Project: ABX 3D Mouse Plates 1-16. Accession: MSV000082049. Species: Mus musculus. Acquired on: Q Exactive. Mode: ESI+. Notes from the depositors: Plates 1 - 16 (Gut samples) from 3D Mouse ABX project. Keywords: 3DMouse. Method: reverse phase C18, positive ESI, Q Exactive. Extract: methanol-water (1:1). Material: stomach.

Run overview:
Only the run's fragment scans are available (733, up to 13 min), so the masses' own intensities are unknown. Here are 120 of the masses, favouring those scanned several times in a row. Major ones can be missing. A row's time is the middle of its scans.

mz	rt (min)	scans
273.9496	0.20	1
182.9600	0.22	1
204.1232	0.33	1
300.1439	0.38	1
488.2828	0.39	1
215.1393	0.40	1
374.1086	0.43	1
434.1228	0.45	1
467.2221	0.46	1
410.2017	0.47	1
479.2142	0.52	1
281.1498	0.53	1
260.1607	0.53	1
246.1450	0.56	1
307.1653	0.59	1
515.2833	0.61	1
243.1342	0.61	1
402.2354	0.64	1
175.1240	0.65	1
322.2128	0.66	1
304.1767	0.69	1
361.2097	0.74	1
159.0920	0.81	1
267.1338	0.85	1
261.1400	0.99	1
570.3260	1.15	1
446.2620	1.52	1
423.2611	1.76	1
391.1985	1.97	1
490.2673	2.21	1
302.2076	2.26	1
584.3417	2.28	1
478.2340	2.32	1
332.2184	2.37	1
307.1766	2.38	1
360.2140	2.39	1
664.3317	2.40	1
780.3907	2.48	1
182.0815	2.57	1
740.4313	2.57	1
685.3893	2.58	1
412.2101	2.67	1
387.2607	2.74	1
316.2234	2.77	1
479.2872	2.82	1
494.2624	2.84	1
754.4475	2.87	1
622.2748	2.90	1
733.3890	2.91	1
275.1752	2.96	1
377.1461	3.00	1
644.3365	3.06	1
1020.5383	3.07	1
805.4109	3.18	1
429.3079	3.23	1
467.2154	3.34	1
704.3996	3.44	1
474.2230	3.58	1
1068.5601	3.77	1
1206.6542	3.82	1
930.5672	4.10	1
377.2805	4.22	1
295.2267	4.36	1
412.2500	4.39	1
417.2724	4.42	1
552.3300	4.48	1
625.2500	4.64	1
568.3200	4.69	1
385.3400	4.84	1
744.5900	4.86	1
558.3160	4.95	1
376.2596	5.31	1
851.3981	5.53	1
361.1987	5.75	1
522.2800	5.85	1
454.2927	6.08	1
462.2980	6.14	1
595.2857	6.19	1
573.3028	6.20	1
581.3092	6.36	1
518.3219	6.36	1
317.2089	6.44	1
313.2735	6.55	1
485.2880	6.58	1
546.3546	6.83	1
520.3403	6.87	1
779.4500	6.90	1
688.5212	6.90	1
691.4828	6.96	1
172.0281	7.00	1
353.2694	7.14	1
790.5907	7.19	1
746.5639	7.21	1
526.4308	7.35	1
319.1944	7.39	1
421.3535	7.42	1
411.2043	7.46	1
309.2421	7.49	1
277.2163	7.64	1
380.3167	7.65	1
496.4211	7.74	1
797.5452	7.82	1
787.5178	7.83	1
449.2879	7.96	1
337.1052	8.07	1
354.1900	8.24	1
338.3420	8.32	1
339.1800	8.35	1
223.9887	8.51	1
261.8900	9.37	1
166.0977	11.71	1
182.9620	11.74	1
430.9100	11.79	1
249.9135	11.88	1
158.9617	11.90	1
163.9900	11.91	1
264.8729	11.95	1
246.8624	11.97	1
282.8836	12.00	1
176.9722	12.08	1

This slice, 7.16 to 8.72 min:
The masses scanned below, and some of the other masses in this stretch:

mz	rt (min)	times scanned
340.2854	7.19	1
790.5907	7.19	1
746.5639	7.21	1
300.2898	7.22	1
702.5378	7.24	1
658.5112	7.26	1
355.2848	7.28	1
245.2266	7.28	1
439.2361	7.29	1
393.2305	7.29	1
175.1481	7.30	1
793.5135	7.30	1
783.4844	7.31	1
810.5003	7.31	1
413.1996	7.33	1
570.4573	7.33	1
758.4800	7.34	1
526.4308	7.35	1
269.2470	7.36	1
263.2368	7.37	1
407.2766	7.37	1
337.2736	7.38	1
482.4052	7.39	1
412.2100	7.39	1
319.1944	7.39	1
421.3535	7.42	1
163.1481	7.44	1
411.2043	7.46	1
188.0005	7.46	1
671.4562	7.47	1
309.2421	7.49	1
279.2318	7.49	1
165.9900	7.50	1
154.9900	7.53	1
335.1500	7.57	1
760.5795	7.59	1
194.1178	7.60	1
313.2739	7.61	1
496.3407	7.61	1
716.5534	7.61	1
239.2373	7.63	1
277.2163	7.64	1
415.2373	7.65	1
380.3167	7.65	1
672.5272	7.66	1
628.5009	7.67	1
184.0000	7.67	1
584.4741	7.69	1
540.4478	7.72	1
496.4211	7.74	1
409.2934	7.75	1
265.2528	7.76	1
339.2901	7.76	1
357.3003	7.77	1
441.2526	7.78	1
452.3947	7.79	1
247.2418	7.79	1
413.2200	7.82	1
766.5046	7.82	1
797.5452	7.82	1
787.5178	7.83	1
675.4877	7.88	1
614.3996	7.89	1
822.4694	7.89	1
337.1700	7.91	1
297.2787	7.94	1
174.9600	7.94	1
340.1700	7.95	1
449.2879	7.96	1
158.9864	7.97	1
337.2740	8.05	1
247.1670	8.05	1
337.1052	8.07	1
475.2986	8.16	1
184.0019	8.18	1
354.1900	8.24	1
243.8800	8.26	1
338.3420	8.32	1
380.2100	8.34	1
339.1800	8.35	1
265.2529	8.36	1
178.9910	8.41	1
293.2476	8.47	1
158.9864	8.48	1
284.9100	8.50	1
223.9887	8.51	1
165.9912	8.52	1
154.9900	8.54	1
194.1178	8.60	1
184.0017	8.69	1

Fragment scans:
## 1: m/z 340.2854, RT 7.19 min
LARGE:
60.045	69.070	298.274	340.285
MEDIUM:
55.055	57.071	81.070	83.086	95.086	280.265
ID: The ion is C20H38NO3+.
Peak formulas, by exact mass: 340.285 = C20H38NO3+ precursor; 298.274 = C18H36NO2+; 280.265 = C18H34NO+; 95.086 = C7H11+; 83.086 = C6H11+; 81.070 = C6H9+; 69.070 = C5H9+; 60.045 = C2H6NO+; 57.071 = C4H9+; 55.055 = C4H7+

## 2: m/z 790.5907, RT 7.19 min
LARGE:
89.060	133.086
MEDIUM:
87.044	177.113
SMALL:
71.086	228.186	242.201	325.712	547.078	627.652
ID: Best ion formula, uncertain: C39H84NO14+.
Peak formulas, by exact mass: 177.113 = C8H17O4+; 133.086 = C6H13O3+; 89.060 = C4H9O2+; 87.044 = C4H7O2+
Structure candidates for C39H80O14 [M+NH4]+, most likely first: CCCCCCCCCCCCCOCCOCCOCCOCCOCCOCCOCCOCCOCCOCCOCCOCCOCCO: 0.47; something else: 0.53

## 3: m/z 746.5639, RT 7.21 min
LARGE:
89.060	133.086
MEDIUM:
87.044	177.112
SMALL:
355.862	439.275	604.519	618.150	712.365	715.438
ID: C37H80NO13+; most likely C37H76O13 as [M+NH4]+. No structure assigned. Likely class: Organooxygen compounds.
Peak formulas, by exact mass: 177.112 = C8H17O4+; 133.086 = C6H13O3+; 89.060 = C4H9O2+; 87.044 = C4H7O2+
Structure candidates for C37H76O13 [M+NH4]+, most likely first: CCCCCCCCCCCCCOCCOCCOCCOCCOCCOCCOCCOCCOCCOCCOCCOCCO: 0.46; CC(C)CCCCCCCCCCOCCOCCOCCOCCOCCOCCOCCOCCOCCOCCOCCOCCO: 0.04; something else: 0.50

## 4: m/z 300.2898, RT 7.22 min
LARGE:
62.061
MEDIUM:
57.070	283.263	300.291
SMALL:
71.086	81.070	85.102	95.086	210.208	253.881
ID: Palmitoylethanolamide, C18H37NO2, [M+H]+, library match (level 2). SMILES C(CCCCCCCCCCCC)CCC(=O)NCCO Chain isomers are possible.
Peak formulas, by exact mass: 300.291 = C18H38NO2+ precursor; 283.263 = C18H35O2+; 95.086 = C7H11+; 85.102 = C6H13+; 81.070 = C6H9+; 71.086 = C5H11+; 62.061 = C2H8NO+; 57.070 = C4H9+

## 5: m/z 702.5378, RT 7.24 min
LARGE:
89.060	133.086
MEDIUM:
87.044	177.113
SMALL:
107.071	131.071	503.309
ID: Best ion formula, uncertain: C35H76NO12+.
Peak formulas, by exact mass: 503.309 = C22H47O12+; 177.113 = C8H17O4+; 133.086 = C6H13O3+; 107.071 = C4H11O3+; 89.060 = C4H9O2+; 87.044 = C4H7O2+
Structure candidates for C35H72O12 [M+NH4]+, most likely first: CCCCCCCCCCCCCOCCOCCOCCOCCOCCOCCOCCOCCOCCOCCOCCO: 0.41; something else: 0.59

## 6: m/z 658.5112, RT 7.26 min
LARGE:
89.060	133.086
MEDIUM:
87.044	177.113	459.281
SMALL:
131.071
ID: C33H72NO11+; most likely C33H68O11 as [M+NH4]+. No structure assigned.
Peak formulas, by exact mass: 459.281 = C20H43O11+; 177.113 = C8H17O4+; 133.086 = C6H13O3+; 89.060 = C4H9O2+; 87.044 = C4H7O2+
Structure candidates for C33H68O11 [M+NH4]+, most likely first: C13-Alcohol-10-ethoxylate, CCCCCCCCCCCCCOCCOCCOCCOCCOCCOCCOCCOCCOCCOCCO: 0.23; CCCCCCCCCCCC(C)OCCOCCOCCOCCOCCOCCOCCOCCOCCOCCO: 0.20; CC(C)CCCCCCCCCCOCCOCCOCCOCCOCCOCCOCCOCCOCCOCCO: 0.05; something else: 0.52

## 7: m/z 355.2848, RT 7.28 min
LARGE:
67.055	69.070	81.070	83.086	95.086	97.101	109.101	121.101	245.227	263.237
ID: C21H39O4+; most likely C21H38O4 as [M+H]+. No structure assigned. Likely class: Fatty Acyls.
Peak formulas, by exact mass: 263.237 = C18H31O+; 245.227 = C18H29+; 121.101 = C9H13+; 109.101 = C8H13+; 97.101 = C7H13+; 95.086 = C7H11+; 83.086 = C6H11+; 81.070 = C6H9+; 69.070 = C5H9+; 67.055 = C5H7+

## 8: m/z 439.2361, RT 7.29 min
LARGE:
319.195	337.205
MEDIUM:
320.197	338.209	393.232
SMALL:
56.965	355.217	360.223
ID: Precursor loses CH2O2 to 393.232. Tentative formulas, best first: C23H36ClN2O4+, score 0.12.

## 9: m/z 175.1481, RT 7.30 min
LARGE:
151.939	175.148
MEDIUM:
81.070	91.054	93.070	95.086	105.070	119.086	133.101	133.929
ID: The ion is C13H19+.
Peak formulas, by exact mass: 175.148 = C13H19+ precursor; 133.101 = C10H13+; 119.086 = C9H11+; 105.070 = C8H9+; 95.086 = C7H11+; 93.070 = C7H9+; 91.054 = C7H7+; 81.070 = C6H9+

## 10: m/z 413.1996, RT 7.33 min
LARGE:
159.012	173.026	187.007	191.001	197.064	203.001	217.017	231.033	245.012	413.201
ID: Tentative formulas, best first: C21H33O6S+, score 0.80. Top candidate: [M+H]+ of C21H32O6S. Assuming C21H33O6S+: fragment formulas: 245.012 C9H9O6S+, 231.033 C9H11O5S+, 217.017 C8H9O5S+, 203.001 C7H7O5S+, 197.064 C10H13O2S+, 191.001 C6H7O5S+, 187.007 C7H7O4S+, 173.026 C7H9O3S+, 159.012 C6H7O3S+.

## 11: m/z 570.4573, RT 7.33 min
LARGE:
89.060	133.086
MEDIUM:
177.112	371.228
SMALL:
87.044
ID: C29H64NO9+; most likely C29H60O9 as [M+NH4]+. No structure assigned. Likely class: Organooxygen compounds.
Peak formulas, by exact mass: 371.228 = C16H35O9+; 177.112 = C8H17O4+; 133.086 = C6H13O3+; 89.060 = C4H9O2+
Structure candidates for C29H60O9 [M+NH4]+, most likely first: CCCCCCCCCCCC(C)OCCOCCOCCOCCOCCOCCOCCOCCO: 0.26; CCCCCCCCCCCCCOCCOCCOCCOCCOCCOCCOCCOCCO: 0.14; CCCCCCCCCCC(CC)OCCOCCOCCOCCOCCOCCOCCOCCO (in silico): 0.04; CCCCCCC(CCCCCC)OCCOCCOCCOCCOCCOCCOCCOCCO (in silico): 0.03; something else: 0.53

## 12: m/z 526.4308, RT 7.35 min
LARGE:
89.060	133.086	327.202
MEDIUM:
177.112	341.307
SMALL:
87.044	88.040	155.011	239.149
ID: C27H60NO8+; most likely C27H56O8 as [M+NH4]+. No structure assigned. Likely class: Organooxygen compounds.
Peak formulas, by exact mass: 327.202 = C14H31O8+
Structure candidates for C27H56O8 [M+NH4]+, most likely first: CCCCCCCCCCCCCOCCOCCOCCOCCOCCOCCOCCO: 0.19; CCCCCCCCCCCC(C)OCCOCCOCCOCCOCCOCCOCCO (in silico): 0.10; something else: 0.71

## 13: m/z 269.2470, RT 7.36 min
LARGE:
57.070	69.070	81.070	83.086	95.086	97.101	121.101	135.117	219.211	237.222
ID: The ion is C17H33O2+. Likely class: Fatty Acyls.
Peak formulas, by exact mass: 237.222 = C16H29O+; 219.211 = C16H27+; 135.117 = C10H15+; 121.101 = C9H13+; 97.101 = C7H13+; 95.086 = C7H11+; 83.086 = C6H11+; 81.070 = C6H9+; 69.070 = C5H9+; 57.070 = C4H9+
Structure candidates for C17H34O3 [M+H-H2O]+, most likely first: methyl 7-hydroxyhexadecanoate, CCCCCCCCCC(O)CCCCCC(=O)OC: 0.07; methyl 10-hydroxyhexadecanoate, CCCCCCC(O)CCCCCCCCC(=O)OC: 0.07; methyl 8-hydroxyhexadecanoate, CCCCCCCCC(O)CCCCCCC(=O)OC: 0.06; methyl 6-hydroxyhexadecanoate, CCCCCCCCCCC(O)CCCCC(=O)OC: 0.05; methyl 9-hydroxyhexadecanoate, CCCCCCCC(O)CCCCCCCC(=O)OC: 0.03; something else: 0.72

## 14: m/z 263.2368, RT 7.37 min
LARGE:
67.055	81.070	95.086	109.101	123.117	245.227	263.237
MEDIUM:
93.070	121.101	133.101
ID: The ion is C18H31O+.
Peak formulas, by exact mass: 263.237 = C18H31O+ precursor; 245.227 = C18H29+; 133.101 = C10H13+; 123.117 = C9H15+; 121.101 = C9H13+; 109.101 = C8H13+; 95.086 = C7H11+; 93.070 = C7H9+; 81.070 = C6H9+; 67.055 = C5H7+

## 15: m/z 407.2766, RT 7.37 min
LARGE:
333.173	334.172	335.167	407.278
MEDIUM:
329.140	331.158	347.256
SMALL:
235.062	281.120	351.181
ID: Best ion formula, uncertain: C22H40NaO5+. This ion alone may not settle the call. Some main peaks are unassigned, so the spectrum may be mixed.

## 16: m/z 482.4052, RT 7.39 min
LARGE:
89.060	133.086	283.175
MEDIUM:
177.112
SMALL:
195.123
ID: C25H56NO7+; most likely C25H52O7 as [M+NH4]+. No structure assigned. Likely class: Organooxygen compounds.
Peak formulas, by exact mass: 283.175 = C12H27O7+
Structure candidates for C25H52O7 [M+NH4]+, most likely first: CCCCCCCCCCCCCOCCOCCOCCOCCOCCOCCO: 0.27; CCCCCCCCCCCC(C)OCCOCCOCCOCCOCCOCCO (in silico): 0.08; something else: 0.65

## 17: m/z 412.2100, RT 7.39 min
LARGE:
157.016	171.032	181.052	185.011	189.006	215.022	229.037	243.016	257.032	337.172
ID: Likely metal adduct ion.

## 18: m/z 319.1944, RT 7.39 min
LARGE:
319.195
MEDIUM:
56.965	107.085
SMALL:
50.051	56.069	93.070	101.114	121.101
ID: Small ions: 121.101 C9H13+, 107.085 C8H11+, 93.070 C7H9+.

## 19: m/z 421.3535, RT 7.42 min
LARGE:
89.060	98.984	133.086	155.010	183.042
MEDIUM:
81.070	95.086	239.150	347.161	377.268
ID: Best ion formula, uncertain: C23H49O6+. This ion alone may not settle the call. Some main peaks are unassigned, so the spectrum may be mixed.

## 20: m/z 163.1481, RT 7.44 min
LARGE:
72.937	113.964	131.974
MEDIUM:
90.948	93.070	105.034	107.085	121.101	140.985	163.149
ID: The ion is C12H19+. This scan alone may not settle the call. Some main peaks are unassigned, so the spectrum may be mixed.

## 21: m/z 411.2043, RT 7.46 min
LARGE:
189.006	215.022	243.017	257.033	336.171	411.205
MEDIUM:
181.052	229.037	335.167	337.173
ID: Likely metal adduct ion.

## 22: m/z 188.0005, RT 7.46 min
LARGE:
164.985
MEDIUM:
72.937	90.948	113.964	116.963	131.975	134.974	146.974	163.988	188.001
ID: Likely inorganic or metal-containing ion.

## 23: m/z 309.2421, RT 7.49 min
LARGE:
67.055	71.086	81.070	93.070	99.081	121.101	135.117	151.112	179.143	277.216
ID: Tentatively the lipid FA 18:3;O methyl ester (C19H32O3, [M+H]+).
Peak formulas, by exact mass: 277.216 = C18H29O2+; 179.143 = C12H19O+; 151.112 = C10H15O+; 135.117 = C10H15+; 121.101 = C9H13+; 99.081 = C6H11O+; 93.070 = C7H9+; 81.070 = C6H9+; 71.086 = C5H11+; 67.055 = C5H7+

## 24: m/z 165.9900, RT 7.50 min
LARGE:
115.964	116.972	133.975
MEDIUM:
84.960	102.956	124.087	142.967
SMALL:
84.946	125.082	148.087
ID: Likely inorganic or metal-containing ion.

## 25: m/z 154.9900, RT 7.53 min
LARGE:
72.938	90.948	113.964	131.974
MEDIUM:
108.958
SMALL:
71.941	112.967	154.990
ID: Likely inorganic or metal-containing ion.

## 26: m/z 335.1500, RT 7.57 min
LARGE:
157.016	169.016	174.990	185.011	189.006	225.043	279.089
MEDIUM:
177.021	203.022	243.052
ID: Likely nickel adduct ion: NiC16H27N3O+.

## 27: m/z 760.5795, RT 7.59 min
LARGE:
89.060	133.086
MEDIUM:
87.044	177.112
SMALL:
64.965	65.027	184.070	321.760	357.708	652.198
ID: Tentatively CCCCCCCCCCCCCCOCCOCCOCCOCCOCCOCCOCCOCCOCCOCCOCCOCCO or a related isomer (C38H78O13, [M+NH4]+). Likely class: Organooxygen compounds.
Peak formulas, by exact mass: 177.112 = C8H17O4+; 133.086 = C6H13O3+; 89.060 = C4H9O2+; 87.044 = C4H7O2+

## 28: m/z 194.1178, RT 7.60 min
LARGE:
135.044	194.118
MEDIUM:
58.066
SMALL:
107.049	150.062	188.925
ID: Tentatively (4-carboxyphenyl)methyl-trimethylazanium, C[N+](C)(C)Cc1ccc(C(=O)O)cc1 (C11H16NO2, [M]+).
Peak formulas, by exact mass: 194.118 = C11H16NO2+ precursor; 135.044 = C8H7O2+; 58.066 = C3H8N+
Structure candidates for C11H16NO2 [M]+, most likely first: (4-carboxyphenyl)methyl-trimethylazanium, C[N+](C)(C)Cc1ccc(C(=O)O)cc1: 0.58; (3-carboxyphenyl)methyl-trimethylazanium, C[N+](C)(C)Cc1cccc(C(=O)O)c1: 0.06; something else: 0.36

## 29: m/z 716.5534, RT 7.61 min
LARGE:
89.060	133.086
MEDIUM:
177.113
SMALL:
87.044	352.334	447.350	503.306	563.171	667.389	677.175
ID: C36H78NO12+; most likely C36H74O12 as [M+NH4]+. No structure assigned. Likely class: Organooxygen compounds.
Peak formulas, by exact mass: 503.306 = C22H47O12+; 177.113 = C8H17O4+; 133.086 = C6H13O3+; 89.060 = C4H9O2+; 87.044 = C4H7O2+
Structure candidates for C36H74O12 [M+NH4]+, most likely first: CCCCCCCCCCCCCCOCCOCCOCCOCCOCCOCCOCCOCCOCCOCCOCCO: 0.46; something else: 0.54

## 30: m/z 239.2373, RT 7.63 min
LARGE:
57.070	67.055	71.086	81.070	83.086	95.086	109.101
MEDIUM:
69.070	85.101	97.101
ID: The ion is C16H31O+. Likely class: Fatty Acyls.
Peak formulas, by exact mass: 109.101 = C8H13+; 97.101 = C7H13+; 95.086 = C7H11+; 85.101 = C6H13+; 83.086 = C6H11+; 81.070 = C6H9+; 71.086 = C5H11+; 69.070 = C5H9+; 67.055 = C5H7+; 57.070 = C4H9+

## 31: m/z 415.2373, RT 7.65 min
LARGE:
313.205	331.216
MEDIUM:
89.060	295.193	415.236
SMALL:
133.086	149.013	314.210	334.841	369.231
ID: Small ions: 89.060 C4H9O2+. Tentative formulas, best first: C19H35N4O4S+, score 0.30.

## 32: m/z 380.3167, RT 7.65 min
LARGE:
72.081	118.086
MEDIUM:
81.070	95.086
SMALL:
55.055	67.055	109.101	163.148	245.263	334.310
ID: C23H42NO3+; most likely C23H41NO3 as [M+H]+. No structure assigned. Likely class: Carboxylic acids and derivatives.
Peak formulas, by exact mass: 118.086 = C5H12NO2+; 95.086 = C7H11+; 81.070 = C6H9+; 72.081 = C4H10N+

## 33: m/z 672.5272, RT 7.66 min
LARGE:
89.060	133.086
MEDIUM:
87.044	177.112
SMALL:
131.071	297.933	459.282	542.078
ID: C34H74NO11+; most likely C34H70O11 as [M+NH4]+. No structure assigned. Likely class: Organooxygen compounds.
Peak formulas, by exact mass: 177.112 = C8H17O4+; 133.086 = C6H13O3+; 89.060 = C4H9O2+; 87.044 = C4H7O2+
Structure candidates for C34H70O11 [M+NH4]+, most likely first: CCCCCCCCCCCCCCOCCOCCOCCOCCOCCOCCOCCOCCOCCOCCO: 0.28; CCCCCCCCCCCCC(C)OCCOCCOCCOCCOCCOCCOCCOCCOCCOCCO (in silico): 0.05; something else: 0.67

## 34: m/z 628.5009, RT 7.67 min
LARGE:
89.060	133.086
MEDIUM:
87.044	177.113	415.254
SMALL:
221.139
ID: Tentatively CCCCCCCCCCCCCCOCCOCCOCCOCCOCCOCCOCCOCCOCCO or a related isomer (C32H66O10, [M+NH4]+). Likely class: Organooxygen compounds.
Peak formulas, by exact mass: 415.254 = C18H39O10+; 177.113 = C8H17O4+; 133.086 = C6H13O3+; 89.060 = C4H9O2+; 87.044 = C4H7O2+

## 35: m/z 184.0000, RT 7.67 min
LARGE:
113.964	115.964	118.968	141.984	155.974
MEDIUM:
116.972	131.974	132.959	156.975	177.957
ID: Likely inorganic or metal-containing ion.

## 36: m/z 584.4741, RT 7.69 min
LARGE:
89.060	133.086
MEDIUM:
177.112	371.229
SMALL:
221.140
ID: Tentatively CCCCCCCCCCCCCCOCCOCCOCCOCCOCCOCCOCCOCCO or a related isomer (C30H62O9, [M+NH4]+). Likely class: Organooxygen compounds.
Peak formulas, by exact mass: 371.229 = C16H35O9+; 177.112 = C8H17O4+; 133.086 = C6H13O3+; 89.060 = C4H9O2+

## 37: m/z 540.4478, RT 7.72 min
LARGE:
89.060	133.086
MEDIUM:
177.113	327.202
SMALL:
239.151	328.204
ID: Tentatively CCCCCCCCCCCCCCOCCOCCOCCOCCOCCOCCOCCO or a related isomer (C28H58O8, [M+NH4]+). Likely class: Organooxygen compounds.
Peak formulas, by exact mass: 327.202 = C14H31O8+

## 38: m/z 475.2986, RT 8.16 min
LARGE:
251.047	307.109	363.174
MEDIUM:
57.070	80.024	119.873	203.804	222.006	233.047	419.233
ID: Tentatively bis(2,4-ditert-butylphenyl) hydrogen phosphate, CC(C)(C)c1ccc(OP(=O)(O)Oc2ccc(C(C)(C)C)cc2C(C)(C)C)c(C(C)(C)C)c1 (C28H43O4P, [M+H]+). Likely class: Organic phosphoric acids and derivatives.
Peak formulas, by exact mass: 363.174 = C20H28O4P+; 307.109 = C16H20O4P+; 251.047 = C12H12O4P+; 57.070 = C4H9+
Structure candidates for C28H43O4P [M+H]+, most likely first: bis(2,4-ditert-butylphenyl) hydrogen phosphate, CC(C)(C)c1ccc(OP(=O)(O)Oc2ccc(C(C)(C)C)cc2C(C)(C)C)c(C(C)(C)C)c1: 0.57; something else: 0.43

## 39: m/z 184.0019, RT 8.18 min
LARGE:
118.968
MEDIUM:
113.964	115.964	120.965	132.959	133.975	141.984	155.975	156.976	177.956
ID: Likely inorganic or metal-containing ion.

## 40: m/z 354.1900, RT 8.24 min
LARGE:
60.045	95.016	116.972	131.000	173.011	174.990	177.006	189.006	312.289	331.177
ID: Best ion formula, uncertain: C16H29NNaO6+. This spectrum alone may not be enough to confirm it.

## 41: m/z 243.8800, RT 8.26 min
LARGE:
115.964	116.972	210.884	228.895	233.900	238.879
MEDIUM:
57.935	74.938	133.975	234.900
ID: Likely inorganic or metal-containing ion.

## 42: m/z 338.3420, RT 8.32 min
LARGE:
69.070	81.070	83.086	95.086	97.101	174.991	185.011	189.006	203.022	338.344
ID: The ion is C22H44NO+. Likely class: Fatty Acyls.
Peak formulas, by exact mass: 338.344 = C22H44NO+ precursor; 97.101 = C7H13+; 95.086 = C7H11+; 83.086 = C6H11+; 81.070 = C6H9+; 69.070 = C5H9+

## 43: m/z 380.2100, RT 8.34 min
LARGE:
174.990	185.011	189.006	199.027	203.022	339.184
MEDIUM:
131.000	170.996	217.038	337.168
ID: Likely metal adduct ion.

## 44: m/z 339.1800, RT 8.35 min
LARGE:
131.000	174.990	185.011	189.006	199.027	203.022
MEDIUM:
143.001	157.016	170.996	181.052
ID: Likely metal adduct ion.

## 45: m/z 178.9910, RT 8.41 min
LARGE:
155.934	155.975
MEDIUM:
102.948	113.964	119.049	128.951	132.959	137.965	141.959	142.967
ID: Likely inorganic or metal-containing ion.

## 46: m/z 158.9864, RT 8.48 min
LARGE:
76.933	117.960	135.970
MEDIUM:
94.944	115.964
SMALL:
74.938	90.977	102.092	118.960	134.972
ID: Likely inorganic or metal-containing ion.

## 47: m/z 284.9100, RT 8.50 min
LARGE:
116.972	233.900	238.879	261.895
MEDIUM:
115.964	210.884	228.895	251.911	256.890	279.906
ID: Likely inorganic or metal-containing ion.

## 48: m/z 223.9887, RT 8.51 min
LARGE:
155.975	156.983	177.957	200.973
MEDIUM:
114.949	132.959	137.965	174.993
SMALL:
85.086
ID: Likely inorganic or metal-containing ion.

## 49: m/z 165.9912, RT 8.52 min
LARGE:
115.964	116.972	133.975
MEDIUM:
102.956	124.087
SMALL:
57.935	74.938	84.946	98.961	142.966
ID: Likely inorganic or metal-containing ion.

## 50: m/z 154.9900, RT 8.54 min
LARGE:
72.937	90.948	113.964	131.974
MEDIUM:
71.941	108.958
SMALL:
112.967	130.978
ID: Likely inorganic or metal-containing ion.

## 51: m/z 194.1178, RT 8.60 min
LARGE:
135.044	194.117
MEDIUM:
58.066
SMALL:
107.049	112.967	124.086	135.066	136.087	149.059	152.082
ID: Tentatively (4-carboxyphenyl)methyl-trimethylazanium, C[N+](C)(C)Cc1ccc(C(=O)O)cc1 (C11H16NO2, [M]+).
Peak formulas, by exact mass: 194.117 = C11H16NO2+ precursor; 135.044 = C8H7O2+; 58.066 = C3H8N+
Structure candidates for C11H16NO2 [M]+, most likely first: (4-carboxyphenyl)methyl-trimethylazanium, C[N+](C)(C)Cc1ccc(C(=O)O)cc1: 0.57; (3-carboxyphenyl)methyl-trimethylazanium, C[N+](C)(C)Cc1cccc(C(=O)O)c1: 0.06; something else: 0.37

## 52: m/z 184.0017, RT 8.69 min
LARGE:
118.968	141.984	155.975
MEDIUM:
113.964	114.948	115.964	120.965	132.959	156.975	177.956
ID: Likely inorganic or metal-containing ion.

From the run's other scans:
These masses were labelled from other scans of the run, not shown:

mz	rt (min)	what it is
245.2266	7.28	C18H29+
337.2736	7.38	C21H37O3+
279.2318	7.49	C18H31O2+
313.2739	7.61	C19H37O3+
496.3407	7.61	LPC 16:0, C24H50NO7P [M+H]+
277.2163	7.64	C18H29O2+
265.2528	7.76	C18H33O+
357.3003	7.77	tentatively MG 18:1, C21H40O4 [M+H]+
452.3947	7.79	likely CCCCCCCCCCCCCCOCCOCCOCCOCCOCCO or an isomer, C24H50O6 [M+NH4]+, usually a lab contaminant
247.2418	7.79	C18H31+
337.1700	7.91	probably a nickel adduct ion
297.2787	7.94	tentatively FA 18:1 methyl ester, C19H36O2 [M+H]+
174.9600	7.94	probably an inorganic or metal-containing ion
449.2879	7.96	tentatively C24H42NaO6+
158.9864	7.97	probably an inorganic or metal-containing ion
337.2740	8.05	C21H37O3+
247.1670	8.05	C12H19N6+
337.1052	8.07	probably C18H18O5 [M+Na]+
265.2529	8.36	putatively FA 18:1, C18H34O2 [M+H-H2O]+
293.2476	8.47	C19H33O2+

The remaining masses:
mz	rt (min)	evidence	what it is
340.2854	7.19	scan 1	C20H38NO3+
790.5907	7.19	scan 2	tentatively C39H84NO14+
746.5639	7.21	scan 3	probably C37H76O13 [M+NH4]+
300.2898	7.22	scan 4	putatively Palmitoylethanolamide or an isomer, C18H37NO2 [M+H]+
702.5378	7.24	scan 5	tentatively C35H76NO12+
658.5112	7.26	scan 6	probably C33H68O11 [M+NH4]+
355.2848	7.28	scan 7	probably C21H38O4 [M+H]+
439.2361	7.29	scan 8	unknown
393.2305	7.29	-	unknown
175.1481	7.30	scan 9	C13H19+
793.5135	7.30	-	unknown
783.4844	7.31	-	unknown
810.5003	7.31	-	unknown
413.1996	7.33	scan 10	unknown
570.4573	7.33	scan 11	probably C29H60O9 [M+NH4]+
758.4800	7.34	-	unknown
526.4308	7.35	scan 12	probably C27H56O8 [M+NH4]+
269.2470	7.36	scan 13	C17H33O2+
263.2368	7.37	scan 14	C18H31O+
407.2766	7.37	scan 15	tentatively C22H40NaO5+ (the spectrum may be mixed)
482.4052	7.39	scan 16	probably C25H52O7 [M+NH4]+
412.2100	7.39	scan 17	probably a metal adduct ion
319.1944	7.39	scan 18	unknown
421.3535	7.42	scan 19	tentatively C23H49O6+ (the spectrum may be mixed)
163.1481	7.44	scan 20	probably C12H19+ (the spectrum may be mixed)
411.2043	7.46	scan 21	probably a metal adduct ion
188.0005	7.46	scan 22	probably an inorganic or metal-containing ion
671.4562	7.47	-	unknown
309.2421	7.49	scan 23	tentatively FA 18:3;O methyl ester, C19H32O3 [M+H]+
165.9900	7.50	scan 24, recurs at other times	probably an inorganic or metal-containing ion (perhaps background, or a peak's tail)
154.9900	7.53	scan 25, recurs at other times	probably an inorganic or metal-containing ion (perhaps background, or a peak's tail)
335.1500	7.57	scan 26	probably a nickel adduct ion
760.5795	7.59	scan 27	tentatively CCCCCCCCCCCCCCOCCOCCOCCOCCOCCOCCOCCOCCOCCOCCOCCOCCO or an isomer, C38H78O13 [M+NH4]+, usually a lab contaminant
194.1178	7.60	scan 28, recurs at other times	tentatively (4-carboxyphenyl)methyl-trimethylazanium, C11H16NO2 [M]+, usually a lab contaminant (perhaps background, or a peak's tail)
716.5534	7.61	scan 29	probably C36H74O12 [M+NH4]+, in a PEG-type series, so probably a contaminant
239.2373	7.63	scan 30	C16H31O+
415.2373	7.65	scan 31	unknown
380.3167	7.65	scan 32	probably C23H41NO3 [M+H]+
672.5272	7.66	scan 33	probably C34H70O11 [M+NH4]+, in a PEG-type series, so probably a contaminant
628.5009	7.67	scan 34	tentatively CCCCCCCCCCCCCCOCCOCCOCCOCCOCCOCCOCCOCCOCCO or an isomer, C32H66O10 [M+NH4]+, usually a lab contaminant
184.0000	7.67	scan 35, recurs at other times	probably an inorganic or metal-containing ion (perhaps background, or a peak's tail)
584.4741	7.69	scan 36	tentatively CCCCCCCCCCCCCCOCCOCCOCCOCCOCCOCCOCCOCCO or an isomer, C30H62O9 [M+NH4]+, usually a lab contaminant
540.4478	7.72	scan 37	tentatively CCCCCCCCCCCCCCOCCOCCOCCOCCOCCOCCOCCO or an isomer, C28H58O8 [M+NH4]+, usually a lab contaminant
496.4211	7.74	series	likely an ethoxylated polymer, one of a series 44.026 Da apart in neutral mass
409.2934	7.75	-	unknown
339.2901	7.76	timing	probably [M+H-H2O]+ of the molecule that gives 357.3003 (tentatively MG 18:1)
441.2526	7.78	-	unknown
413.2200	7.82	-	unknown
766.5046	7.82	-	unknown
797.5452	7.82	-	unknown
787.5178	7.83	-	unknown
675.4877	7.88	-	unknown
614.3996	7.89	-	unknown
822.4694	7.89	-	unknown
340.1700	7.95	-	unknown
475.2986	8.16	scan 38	tentatively bis(2,4-ditert-butylphenyl) hydrogen phosphate, C28H43O4P [M+H]+, usually a lab contaminant
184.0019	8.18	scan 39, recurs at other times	probably an inorganic or metal-containing ion (perhaps background, or a peak's tail)
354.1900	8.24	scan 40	tentatively C16H29NNaO6+
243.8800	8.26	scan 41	probably an inorganic or metal-containing ion
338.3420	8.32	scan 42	C22H44NO+
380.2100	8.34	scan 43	probably a metal adduct ion
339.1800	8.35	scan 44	probably a metal adduct ion
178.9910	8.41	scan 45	probably an inorganic or metal-containing ion
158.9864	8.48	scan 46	probably an inorganic or metal-containing ion
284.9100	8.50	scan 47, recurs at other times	probably an inorganic or metal-containing ion (perhaps background, or a peak's tail)
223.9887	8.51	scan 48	probably an inorganic or metal-containing ion
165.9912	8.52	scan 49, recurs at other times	probably an inorganic or metal-containing ion (perhaps background, or a peak's tail)
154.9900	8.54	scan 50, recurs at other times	probably an inorganic or metal-containing ion (perhaps background, or a peak's tail)
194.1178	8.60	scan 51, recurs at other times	tentatively (4-carboxyphenyl)methyl-trimethylazanium, C11H16NO2 [M]+, usually a lab contaminant (perhaps background, or a peak's tail)
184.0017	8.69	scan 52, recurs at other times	probably an inorganic or metal-containing ion (perhaps background, or a peak's tail)

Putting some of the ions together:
- At 7.77 min, 2 masses probably come from one molecule, tentatively MG 18:1 (C21H40O4): 357.3003 [M+H]+ and 339.2901 [M+H-H2O]+.